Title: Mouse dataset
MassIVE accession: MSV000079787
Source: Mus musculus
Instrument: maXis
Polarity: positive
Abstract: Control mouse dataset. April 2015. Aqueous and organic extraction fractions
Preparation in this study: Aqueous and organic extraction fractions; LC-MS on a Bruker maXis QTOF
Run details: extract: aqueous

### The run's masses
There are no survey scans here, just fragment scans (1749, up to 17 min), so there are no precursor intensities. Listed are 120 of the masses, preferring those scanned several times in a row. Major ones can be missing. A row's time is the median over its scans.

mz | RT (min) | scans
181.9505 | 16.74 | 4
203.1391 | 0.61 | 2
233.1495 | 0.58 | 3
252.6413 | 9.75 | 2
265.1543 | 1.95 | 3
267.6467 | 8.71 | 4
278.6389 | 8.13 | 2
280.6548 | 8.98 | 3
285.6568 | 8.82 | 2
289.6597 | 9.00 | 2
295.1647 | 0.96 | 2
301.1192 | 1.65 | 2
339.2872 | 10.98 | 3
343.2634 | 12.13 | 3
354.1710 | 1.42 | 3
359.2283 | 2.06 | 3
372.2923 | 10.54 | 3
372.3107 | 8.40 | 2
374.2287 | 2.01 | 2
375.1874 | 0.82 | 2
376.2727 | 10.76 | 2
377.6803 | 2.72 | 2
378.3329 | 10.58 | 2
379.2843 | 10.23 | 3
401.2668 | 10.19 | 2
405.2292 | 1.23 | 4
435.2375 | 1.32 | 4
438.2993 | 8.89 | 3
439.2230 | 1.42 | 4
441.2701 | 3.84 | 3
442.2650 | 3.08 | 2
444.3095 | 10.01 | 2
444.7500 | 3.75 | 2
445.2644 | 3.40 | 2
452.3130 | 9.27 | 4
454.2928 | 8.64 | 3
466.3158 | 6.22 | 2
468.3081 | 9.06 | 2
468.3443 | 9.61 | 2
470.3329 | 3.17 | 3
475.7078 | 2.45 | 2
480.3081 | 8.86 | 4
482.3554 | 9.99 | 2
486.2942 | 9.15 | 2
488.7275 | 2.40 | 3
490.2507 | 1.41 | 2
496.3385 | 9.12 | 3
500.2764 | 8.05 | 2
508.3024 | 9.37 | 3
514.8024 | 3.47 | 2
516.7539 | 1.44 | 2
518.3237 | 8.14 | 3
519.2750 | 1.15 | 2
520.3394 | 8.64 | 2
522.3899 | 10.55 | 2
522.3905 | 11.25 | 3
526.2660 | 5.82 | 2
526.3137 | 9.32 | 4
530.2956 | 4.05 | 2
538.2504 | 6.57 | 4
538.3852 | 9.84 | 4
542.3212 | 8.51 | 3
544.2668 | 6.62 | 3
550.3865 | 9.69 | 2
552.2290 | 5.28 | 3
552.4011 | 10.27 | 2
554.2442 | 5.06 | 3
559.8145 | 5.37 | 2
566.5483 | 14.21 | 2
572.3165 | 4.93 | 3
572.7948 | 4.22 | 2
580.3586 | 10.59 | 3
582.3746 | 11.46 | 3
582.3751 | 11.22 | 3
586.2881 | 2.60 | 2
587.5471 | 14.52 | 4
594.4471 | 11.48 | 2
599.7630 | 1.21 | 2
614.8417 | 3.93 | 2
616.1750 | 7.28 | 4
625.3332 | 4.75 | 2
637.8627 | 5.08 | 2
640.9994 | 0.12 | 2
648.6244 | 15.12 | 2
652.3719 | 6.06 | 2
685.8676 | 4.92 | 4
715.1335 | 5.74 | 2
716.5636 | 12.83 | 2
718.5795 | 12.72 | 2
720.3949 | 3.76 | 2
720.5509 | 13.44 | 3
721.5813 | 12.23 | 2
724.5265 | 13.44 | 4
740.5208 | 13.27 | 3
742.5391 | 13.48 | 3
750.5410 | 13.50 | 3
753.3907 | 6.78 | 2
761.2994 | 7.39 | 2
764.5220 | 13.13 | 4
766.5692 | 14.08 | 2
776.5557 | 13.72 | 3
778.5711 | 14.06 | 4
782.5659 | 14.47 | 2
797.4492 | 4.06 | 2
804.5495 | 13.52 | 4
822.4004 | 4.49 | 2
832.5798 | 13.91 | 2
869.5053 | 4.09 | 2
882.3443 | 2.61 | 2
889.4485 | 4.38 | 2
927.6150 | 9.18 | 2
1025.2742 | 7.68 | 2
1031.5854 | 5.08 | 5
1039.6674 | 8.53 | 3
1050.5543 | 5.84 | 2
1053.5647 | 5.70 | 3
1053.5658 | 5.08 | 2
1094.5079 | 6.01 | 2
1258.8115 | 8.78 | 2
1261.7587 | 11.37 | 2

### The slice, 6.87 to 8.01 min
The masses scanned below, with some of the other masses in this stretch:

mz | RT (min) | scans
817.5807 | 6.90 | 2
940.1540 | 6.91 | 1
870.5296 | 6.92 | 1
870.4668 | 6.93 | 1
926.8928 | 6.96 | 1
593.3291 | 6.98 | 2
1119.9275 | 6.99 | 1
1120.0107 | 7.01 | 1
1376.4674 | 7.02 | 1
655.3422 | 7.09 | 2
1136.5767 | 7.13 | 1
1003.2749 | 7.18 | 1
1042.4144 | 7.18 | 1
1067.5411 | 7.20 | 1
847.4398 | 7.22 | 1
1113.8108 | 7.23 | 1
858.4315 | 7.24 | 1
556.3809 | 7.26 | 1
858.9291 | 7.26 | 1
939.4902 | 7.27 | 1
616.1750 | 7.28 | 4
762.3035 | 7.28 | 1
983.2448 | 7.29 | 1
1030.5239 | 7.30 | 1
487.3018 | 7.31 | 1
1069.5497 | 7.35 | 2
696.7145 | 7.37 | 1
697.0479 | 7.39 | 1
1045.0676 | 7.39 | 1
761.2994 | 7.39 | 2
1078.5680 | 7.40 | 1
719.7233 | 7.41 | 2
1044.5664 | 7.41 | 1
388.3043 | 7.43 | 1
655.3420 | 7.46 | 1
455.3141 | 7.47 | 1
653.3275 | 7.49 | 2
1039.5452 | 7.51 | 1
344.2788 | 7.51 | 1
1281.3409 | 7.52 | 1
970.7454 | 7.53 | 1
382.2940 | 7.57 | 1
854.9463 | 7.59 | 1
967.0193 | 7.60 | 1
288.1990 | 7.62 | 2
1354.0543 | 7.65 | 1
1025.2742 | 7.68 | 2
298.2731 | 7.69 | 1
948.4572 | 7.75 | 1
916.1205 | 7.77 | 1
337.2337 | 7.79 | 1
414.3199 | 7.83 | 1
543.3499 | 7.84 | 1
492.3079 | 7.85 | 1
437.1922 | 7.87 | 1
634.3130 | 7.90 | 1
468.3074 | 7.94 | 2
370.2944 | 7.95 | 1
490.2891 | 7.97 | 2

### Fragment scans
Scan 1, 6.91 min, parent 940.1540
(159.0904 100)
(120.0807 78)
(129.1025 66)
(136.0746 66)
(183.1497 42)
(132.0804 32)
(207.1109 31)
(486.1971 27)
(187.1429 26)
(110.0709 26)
Small ions: 132.0804 C9H10N+. No confident formula. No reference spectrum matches.

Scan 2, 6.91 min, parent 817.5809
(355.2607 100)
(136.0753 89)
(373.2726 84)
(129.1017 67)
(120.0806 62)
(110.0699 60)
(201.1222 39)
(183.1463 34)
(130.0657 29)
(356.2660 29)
Small ions: 130.0657 C9H8N+. No confident formula. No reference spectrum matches.

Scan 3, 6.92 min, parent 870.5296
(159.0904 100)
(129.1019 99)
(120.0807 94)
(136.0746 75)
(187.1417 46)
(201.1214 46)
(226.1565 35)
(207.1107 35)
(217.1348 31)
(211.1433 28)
No confident formula. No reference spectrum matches.

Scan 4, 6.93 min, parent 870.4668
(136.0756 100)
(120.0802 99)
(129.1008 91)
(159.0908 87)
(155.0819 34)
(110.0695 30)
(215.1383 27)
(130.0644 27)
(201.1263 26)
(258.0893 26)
Small ions: 159.0908 C10H11N2+, 130.0644 C9H8N+. No confident formula. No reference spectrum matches.

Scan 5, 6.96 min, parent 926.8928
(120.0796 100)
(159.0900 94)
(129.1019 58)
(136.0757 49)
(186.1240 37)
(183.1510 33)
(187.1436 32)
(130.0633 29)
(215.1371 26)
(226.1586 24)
Small ions: 136.0757 C8H10NO+. No confident formula. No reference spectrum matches.

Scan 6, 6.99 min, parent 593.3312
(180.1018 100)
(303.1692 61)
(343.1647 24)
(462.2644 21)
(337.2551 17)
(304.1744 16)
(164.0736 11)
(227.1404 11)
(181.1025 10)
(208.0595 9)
C33H45N4O6+; most likely C33H44N4O6 as [M+H]+. No structure assigned. Estimated probability 0.81. Likely class: Tetrapyrroles and derivatives. A better scan would help confirm this.
Peak assignments:
- 462.2644 C29H36NO4+
- 343.1647 C19H23N2O4+
- 303.1692 C17H23N2O3+
- 227.1404 C14H17N3+•
- 208.0595 C10H10NO4+
- 180.1018 C10H14NO2+
Structure candidates for C33H44N4O6 [M+H]+, most likely first:
- Urobilinogen, CCC1=C(C)C(Cc2[nH]c(Cc3[nH]c(CC4NC(=O)C(C)=C4CC)c(C)c3CCC(=O)O)c(CCC(=O)O)c2C)NC1=O (38%)
- CCC1=C(C)C(Cc2[nH]c(Cc3[nH]c(CC4NC(=O)C(CC)=C4C)c(C)c3CCC(=O)O)c(CCC(=O)O)c2C)NC1=O (4%)
- CCC1=C(C)C(Cc2[nH]c(Cc3[nH]c(C=C4NC(=O)C(C)C4CC)c(C)c3CCC(=O)O)c(CCC(=O)O)c2C)NC1=O (3%)
- C=CC1=C(O)NC(Cc2[nH]c(Cc3[nH]c(C=C4NC(=O)C(C)C4CC)c(C)c3CCC(=O)O)c(CCC(=O)O)c2C)C1C (3%)
- none of these (52%)

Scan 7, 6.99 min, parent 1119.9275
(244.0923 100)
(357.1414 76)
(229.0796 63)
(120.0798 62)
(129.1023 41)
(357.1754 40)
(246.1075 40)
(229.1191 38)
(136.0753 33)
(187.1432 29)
No confident formula. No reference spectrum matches.

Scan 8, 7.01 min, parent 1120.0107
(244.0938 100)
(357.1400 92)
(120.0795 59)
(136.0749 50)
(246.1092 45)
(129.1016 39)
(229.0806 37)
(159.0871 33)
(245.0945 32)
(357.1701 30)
No confident formula. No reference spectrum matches.

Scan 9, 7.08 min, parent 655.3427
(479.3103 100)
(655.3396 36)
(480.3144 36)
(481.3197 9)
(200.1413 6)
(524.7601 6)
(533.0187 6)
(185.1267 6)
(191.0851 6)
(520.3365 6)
C35H52NaO10+; most likely C35H52O10 as [M+Na]+. No structure assigned. A better scan would help confirm this. Estimated probability 0.74.
Peak assignments:
- 655.3396 C35H52NaO10+ precursor
- 479.3103 C29H44NaO4+
- 191.0851 C15H11+

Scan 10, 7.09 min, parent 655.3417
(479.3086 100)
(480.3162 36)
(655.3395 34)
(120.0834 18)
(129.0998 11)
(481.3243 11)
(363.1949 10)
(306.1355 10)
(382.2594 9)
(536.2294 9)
Ion formula probably C35H52NaO10+. A better scan would help confirm this.

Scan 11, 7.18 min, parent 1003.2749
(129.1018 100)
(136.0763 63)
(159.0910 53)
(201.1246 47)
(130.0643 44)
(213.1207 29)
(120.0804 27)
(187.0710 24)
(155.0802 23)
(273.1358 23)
Small ions: 159.0910 C10H11N2+, 136.0763 C8H10NO+, 130.0643 C9H8N+. No confident formula. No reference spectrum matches.

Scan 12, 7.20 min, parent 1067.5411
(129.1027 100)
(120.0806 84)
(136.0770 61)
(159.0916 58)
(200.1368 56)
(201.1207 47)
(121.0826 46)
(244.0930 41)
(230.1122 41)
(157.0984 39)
No confident formula. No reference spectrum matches.

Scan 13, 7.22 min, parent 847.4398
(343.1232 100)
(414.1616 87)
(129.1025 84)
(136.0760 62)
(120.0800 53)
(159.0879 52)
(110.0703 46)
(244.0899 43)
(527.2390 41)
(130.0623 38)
Small ions: 136.0760 C8H10NO+, 110.0703 C5H8N3+. No confident formula. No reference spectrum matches.

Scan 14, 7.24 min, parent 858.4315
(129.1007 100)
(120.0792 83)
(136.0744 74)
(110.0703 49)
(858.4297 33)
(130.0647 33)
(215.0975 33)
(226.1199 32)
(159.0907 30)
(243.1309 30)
Small ions: 159.0907 C10H11N2+, 130.0647 C9H8N+, 110.0703 C5H8N3+. No confident formula. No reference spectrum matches.

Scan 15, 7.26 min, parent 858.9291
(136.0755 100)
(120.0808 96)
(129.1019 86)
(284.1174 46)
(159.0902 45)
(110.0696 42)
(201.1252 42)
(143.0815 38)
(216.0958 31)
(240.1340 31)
No confident formula. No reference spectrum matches.

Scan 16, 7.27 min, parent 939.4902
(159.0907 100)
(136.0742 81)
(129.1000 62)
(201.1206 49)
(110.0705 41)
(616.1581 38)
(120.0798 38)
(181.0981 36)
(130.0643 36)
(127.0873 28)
Small ions: 159.0907 C10H11N2+, 130.0643 C9H8N+, 127.0873 C6H11N2O+, 110.0705 C5H8N3+. No confident formula. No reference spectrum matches.

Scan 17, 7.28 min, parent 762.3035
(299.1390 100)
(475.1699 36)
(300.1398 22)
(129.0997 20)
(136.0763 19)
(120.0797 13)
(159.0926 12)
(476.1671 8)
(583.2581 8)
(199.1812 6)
Tentatively Bilirubin glucuronide, C=CC1=C(C)C(=Cc2[nH]c(Cc3[nH]c(C=C4NC(=O)C(C)=C4C=C)c(C)c3CCC(=O)O)c(CCC(=O)OC3OC(C(=O)O)C(O)C(O)C3O)c2C)NC1=O or a related isomer (C39H44N4O12, [M+H]+). Estimated probability 0.51. Likely class: Tetrapyrroles and derivatives. The selected precursor is its M+1 isotope peak.

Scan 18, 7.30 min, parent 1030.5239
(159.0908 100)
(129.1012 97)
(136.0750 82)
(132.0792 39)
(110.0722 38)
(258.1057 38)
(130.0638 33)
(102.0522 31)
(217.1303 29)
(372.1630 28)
Small ions: 159.0908 C10H11N2+. No confident formula. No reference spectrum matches.

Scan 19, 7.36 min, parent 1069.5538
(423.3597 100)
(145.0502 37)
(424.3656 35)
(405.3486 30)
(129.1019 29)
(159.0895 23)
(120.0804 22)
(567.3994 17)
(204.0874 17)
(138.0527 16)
No confident formula. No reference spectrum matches.

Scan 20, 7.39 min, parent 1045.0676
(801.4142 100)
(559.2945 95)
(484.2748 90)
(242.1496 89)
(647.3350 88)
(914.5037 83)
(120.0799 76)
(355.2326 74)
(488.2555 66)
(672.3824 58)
No confident formula. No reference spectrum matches.

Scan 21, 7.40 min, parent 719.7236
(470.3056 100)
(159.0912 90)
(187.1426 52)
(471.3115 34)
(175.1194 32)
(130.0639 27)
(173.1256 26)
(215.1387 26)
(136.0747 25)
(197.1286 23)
Small ions: 159.0912 C10H11N2+. No confident formula. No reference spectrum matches.

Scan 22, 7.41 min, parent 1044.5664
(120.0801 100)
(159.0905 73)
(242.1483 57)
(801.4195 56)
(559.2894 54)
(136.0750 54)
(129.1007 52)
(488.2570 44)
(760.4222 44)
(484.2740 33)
Small ions: 159.0905 C10H11N2+. No confident formula. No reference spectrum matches.

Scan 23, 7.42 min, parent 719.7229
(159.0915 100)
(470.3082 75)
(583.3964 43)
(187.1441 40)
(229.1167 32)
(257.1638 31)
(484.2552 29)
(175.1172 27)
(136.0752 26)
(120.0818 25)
Small ions: 159.0915 C10H11N2+. No confident formula. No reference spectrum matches.

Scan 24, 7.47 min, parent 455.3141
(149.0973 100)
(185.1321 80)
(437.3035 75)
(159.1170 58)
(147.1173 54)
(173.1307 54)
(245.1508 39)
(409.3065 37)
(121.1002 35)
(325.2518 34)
Composition C29H43O4+; not identified further.

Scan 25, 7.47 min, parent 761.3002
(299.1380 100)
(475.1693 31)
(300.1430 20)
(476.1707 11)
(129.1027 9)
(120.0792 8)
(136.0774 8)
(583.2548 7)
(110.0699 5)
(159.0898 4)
Tentatively Bilirubin glucuronide, C=CC1=C(C)C(=Cc2[nH]c(Cc3[nH]c(C=C4NC(=O)C(C)=C4C=C)c(C)c3CCC(=O)O)c(CCC(=O)OC3OC(C(=O)O)C(O)C(O)C3O)c2C)NC1=O or a related isomer (C39H44N4O12, [M+H]+). Estimated probability 0.52. Likely class: Tetrapyrroles and derivatives.
Peak assignments:
- 475.1693 C23H27N2O9+
- 299.1380 C17H19N2O3+
Structure candidates for C39H44N4O12 [M+H]+, most likely first:
- Bilirubin glucuronide, C=CC1=C(C)C(=Cc2[nH]c(Cc3[nH]c(C=C4NC(=O)C(C)=C4C=C)c(C)c3CCC(=O)O)c(CCC(=O)OC3OC(C(=O)O)C(O)C(O)C3O)c2C)NC1=O (23%)
- mono(glucosyluronic acid)bilirubin, C=CC1=C(C)C(=Cc2[nH]c(Cc3[nH]c(C=C4NC(=O)C(C)=C4C=C)c(C)c3CCC(=O)OC3OC(C(=O)O)C(O)C(O)C3O)c(CCC(=O)O)c2C)NC1=O (21%)
- C=CC1=C(C)C(=Cc2[nH]c(Cc3[nH]c(C=C4NC(=O)C(C)=C4C=C)c(C)c3CCC(=O)O)c(CCC(=O)OC3C(O)C(O)OC(C(=O)O)C3O)c2C)NC1=O (3%)
- C=CC1=C(C)C(=Cc2[nH]c(Cc3[nH]c(C=C4NC(=O)C(C)=C4C=C)c(C)c3CCC(=O)O)c(CCC(=O)OC3C(O)OC(C(=O)O)C(O)C3O)c2C)NC1=O (3%)
- none of these (50%)

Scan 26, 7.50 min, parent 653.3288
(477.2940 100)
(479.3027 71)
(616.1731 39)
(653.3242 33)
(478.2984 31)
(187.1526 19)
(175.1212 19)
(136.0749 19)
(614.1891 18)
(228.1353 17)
Mass differences fit C6H8O6 to 477.2940. No confident formula. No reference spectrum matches.

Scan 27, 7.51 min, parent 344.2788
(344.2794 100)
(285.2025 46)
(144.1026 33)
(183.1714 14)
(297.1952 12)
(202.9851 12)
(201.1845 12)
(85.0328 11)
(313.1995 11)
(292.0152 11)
Composition C19H38NO4+; not identified further. Much of the strong signal is not assigned to this ion.

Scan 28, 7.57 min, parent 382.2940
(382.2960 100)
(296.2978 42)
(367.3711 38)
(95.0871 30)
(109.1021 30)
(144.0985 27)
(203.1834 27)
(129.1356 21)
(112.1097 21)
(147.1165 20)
Ion formula probably C22H40NO4+. Much of the strong signal is not assigned to this ion.

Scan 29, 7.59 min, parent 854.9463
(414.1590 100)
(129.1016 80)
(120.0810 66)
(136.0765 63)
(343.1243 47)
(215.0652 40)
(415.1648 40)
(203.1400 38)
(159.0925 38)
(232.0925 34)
No confident formula. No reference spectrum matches.

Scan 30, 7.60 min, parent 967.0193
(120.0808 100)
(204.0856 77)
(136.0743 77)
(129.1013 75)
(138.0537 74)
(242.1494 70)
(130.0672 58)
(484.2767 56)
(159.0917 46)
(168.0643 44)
No confident formula. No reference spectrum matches.

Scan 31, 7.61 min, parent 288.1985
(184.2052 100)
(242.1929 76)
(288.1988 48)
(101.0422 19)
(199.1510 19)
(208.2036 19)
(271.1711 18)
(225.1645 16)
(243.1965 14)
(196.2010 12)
Ion formula probably C15H30NO2S+. Estimated probability 0.89. Likely class: Carboxylic acids and derivatives.
Peak assignments:
- 288.1988 C15H30NO2S+ precursor
- 271.1711 C15H27O2S+
- 242.1929 C14H28NS+
- 199.1510 C12H23S+
- 184.2052 C12H26N+
- 101.0422 C5H9S+
Structure candidates for C15H29NO2S [M+H]+, most likely first:
- 2-undecyl-1,3-thiazolidine-4-carboxylic Acid, CCCCCCCCCCCC1NC(C(=O)O)CS1 (44%)
- none of these (56%)

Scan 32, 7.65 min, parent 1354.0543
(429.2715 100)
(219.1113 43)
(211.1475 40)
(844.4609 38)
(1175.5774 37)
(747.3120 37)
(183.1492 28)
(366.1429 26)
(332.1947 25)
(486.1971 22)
No confident formula. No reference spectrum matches.

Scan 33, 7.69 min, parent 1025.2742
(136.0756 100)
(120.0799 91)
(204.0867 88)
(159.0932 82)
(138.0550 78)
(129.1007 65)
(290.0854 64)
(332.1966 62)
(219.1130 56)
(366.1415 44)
Small ions: 138.0550 C7H8NO2+. No confident formula. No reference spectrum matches.

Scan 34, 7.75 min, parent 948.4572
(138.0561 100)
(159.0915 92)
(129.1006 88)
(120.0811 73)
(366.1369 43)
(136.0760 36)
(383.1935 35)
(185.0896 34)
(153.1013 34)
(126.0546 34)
Small ions: 159.0915 C10H11N2+, 136.0760 C8H10NO+. No confident formula. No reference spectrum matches.

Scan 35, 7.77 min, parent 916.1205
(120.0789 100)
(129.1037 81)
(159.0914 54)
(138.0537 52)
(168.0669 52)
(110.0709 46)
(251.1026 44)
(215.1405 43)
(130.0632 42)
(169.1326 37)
Small ions: 159.0914 C10H11N2+. No confident formula. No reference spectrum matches.

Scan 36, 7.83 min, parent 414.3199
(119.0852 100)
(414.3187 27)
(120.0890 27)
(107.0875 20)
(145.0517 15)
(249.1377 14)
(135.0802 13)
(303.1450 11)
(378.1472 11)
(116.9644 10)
Ion formula probably C23H44NO5+. A better scan would help confirm this. Estimated probability 0.69.
Peak assignments:
- 414.3187 C23H44NO5+ precursor
- 145.0517 C9H7NO+•
- 135.0802 C9H11O+
- 119.0852 C9H11+

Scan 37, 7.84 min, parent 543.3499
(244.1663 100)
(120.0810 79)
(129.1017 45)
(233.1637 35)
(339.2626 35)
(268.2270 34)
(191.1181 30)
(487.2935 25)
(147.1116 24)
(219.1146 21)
Small ions: 147.1116 C6H15N2O2+. No confident formula. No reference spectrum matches.

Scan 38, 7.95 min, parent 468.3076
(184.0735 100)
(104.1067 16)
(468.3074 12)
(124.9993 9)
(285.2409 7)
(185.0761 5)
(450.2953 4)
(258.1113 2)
Fragments are those of a lysophosphatidylcholine. Mass fits LPC 14:0, C22H46NO7P, as [M+H]+. Branching and the place of the chain on the backbone are not determined.
Peak assignments:
- 468.3074 C22H47NO7P+ precursor
- 285.2409 C17H33O3+
- 184.0735 C5H15NO4P+
- 124.9993 C2H6O4P+
- 104.1067 C5H14NO+

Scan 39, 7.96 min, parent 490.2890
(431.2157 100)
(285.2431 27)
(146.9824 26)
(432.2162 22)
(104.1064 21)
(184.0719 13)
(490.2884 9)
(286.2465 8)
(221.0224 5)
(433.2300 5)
Elutes with scan 38, and together they fit one molecule, C22H46NO7P, as [M+H]+ there and [M+Na]+ here. A weak lead: LPC 14:0, C22H46NO7P, [M+Na]+. Estimated probability 0.67.
Peak assignments:
- 490.2884 C22H46NNaO7P+ precursor
- 433.2300 C19H39NaO7P+
- 431.2157 C19H37NaO7P+
- 285.2431 C17H33O3+
- 146.9824 C2H5NaO4P+
- 104.1064 C5H14NO+

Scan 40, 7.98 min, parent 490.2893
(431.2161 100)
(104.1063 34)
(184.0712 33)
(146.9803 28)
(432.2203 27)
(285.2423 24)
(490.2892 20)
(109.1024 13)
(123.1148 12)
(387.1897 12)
Elutes with scan 38, and together they fit one molecule, C22H46NO7P, as [M+H]+ there and [M+Na]+ here. [M+Na]+ of LPC 14:0, C22H46NO7P. Estimated probability 0.93.
Peak assignments:
- 490.2892 C22H46NNaO7P+ precursor
- 431.2161 C19H37NaO7P+
- 387.1897 C17H33NaO6P+
- 285.2423 C17H33O3+
- 104.1063 C5H14NO+

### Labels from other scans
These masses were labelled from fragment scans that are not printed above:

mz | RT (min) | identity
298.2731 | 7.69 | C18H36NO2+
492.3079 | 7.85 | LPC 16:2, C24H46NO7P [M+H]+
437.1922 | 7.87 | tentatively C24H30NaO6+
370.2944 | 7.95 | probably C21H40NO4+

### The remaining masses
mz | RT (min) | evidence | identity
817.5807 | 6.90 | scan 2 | unassigned
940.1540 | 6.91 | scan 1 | unassigned
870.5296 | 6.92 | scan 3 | unassigned
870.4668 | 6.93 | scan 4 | unassigned
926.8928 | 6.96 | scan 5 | unassigned
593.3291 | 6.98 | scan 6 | probably C33H44N4O6 [M+H]+
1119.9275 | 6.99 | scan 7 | unassigned
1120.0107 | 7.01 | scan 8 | unassigned
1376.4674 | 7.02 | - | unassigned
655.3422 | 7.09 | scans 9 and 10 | probably C35H52O10 [M+Na]+
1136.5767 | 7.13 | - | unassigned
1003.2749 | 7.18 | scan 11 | unassigned
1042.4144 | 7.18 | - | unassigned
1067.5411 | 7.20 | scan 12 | unassigned
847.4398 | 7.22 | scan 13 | unassigned
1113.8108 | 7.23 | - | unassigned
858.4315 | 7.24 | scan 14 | unassigned
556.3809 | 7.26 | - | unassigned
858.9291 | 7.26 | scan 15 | unassigned
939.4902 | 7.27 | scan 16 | unassigned
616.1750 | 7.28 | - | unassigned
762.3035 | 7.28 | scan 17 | perhaps an isotope peak of C39H45N4O12+
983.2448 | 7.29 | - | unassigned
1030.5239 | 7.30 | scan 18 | unassigned
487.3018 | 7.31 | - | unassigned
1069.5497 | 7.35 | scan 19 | unassigned
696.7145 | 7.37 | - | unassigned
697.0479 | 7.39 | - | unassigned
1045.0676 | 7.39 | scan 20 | unassigned
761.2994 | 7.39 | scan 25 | tentatively Bilirubin glucuronide or an isomer, C39H44N4O12 [M+H]+
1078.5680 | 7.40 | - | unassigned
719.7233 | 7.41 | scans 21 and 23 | unassigned
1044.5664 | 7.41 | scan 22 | unassigned
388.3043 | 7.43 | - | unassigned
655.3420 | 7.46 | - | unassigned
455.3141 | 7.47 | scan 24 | probably C29H43O4+
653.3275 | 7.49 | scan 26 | unassigned
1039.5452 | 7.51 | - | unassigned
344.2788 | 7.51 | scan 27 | probably C19H38NO4+ (the spectrum may be mixed)
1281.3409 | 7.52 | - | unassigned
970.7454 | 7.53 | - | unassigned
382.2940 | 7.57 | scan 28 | tentatively C22H40NO4+ (the spectrum may be mixed)
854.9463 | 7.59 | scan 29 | unassigned
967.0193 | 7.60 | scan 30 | unassigned
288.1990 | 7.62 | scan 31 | tentatively C15H30NO2S+
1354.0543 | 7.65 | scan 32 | unassigned
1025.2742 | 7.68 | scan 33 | unassigned
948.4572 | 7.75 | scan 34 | unassigned
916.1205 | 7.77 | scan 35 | unassigned
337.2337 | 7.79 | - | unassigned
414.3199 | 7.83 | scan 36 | tentatively C23H44NO5+
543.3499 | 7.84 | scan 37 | unassigned
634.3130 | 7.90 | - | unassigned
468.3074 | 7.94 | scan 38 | LPC 14:0, C22H46NO7P [M+H]+
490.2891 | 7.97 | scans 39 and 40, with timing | probably [M+Na]+ of the molecule that gives 468.3074 (LPC 14:0)

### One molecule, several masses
- At 7.94 min, 2 masses probably come from one molecule, LPC 14:0 (C22H46NO7P): 468.3074 [M+H]+ and 490.2891 [M+Na]+.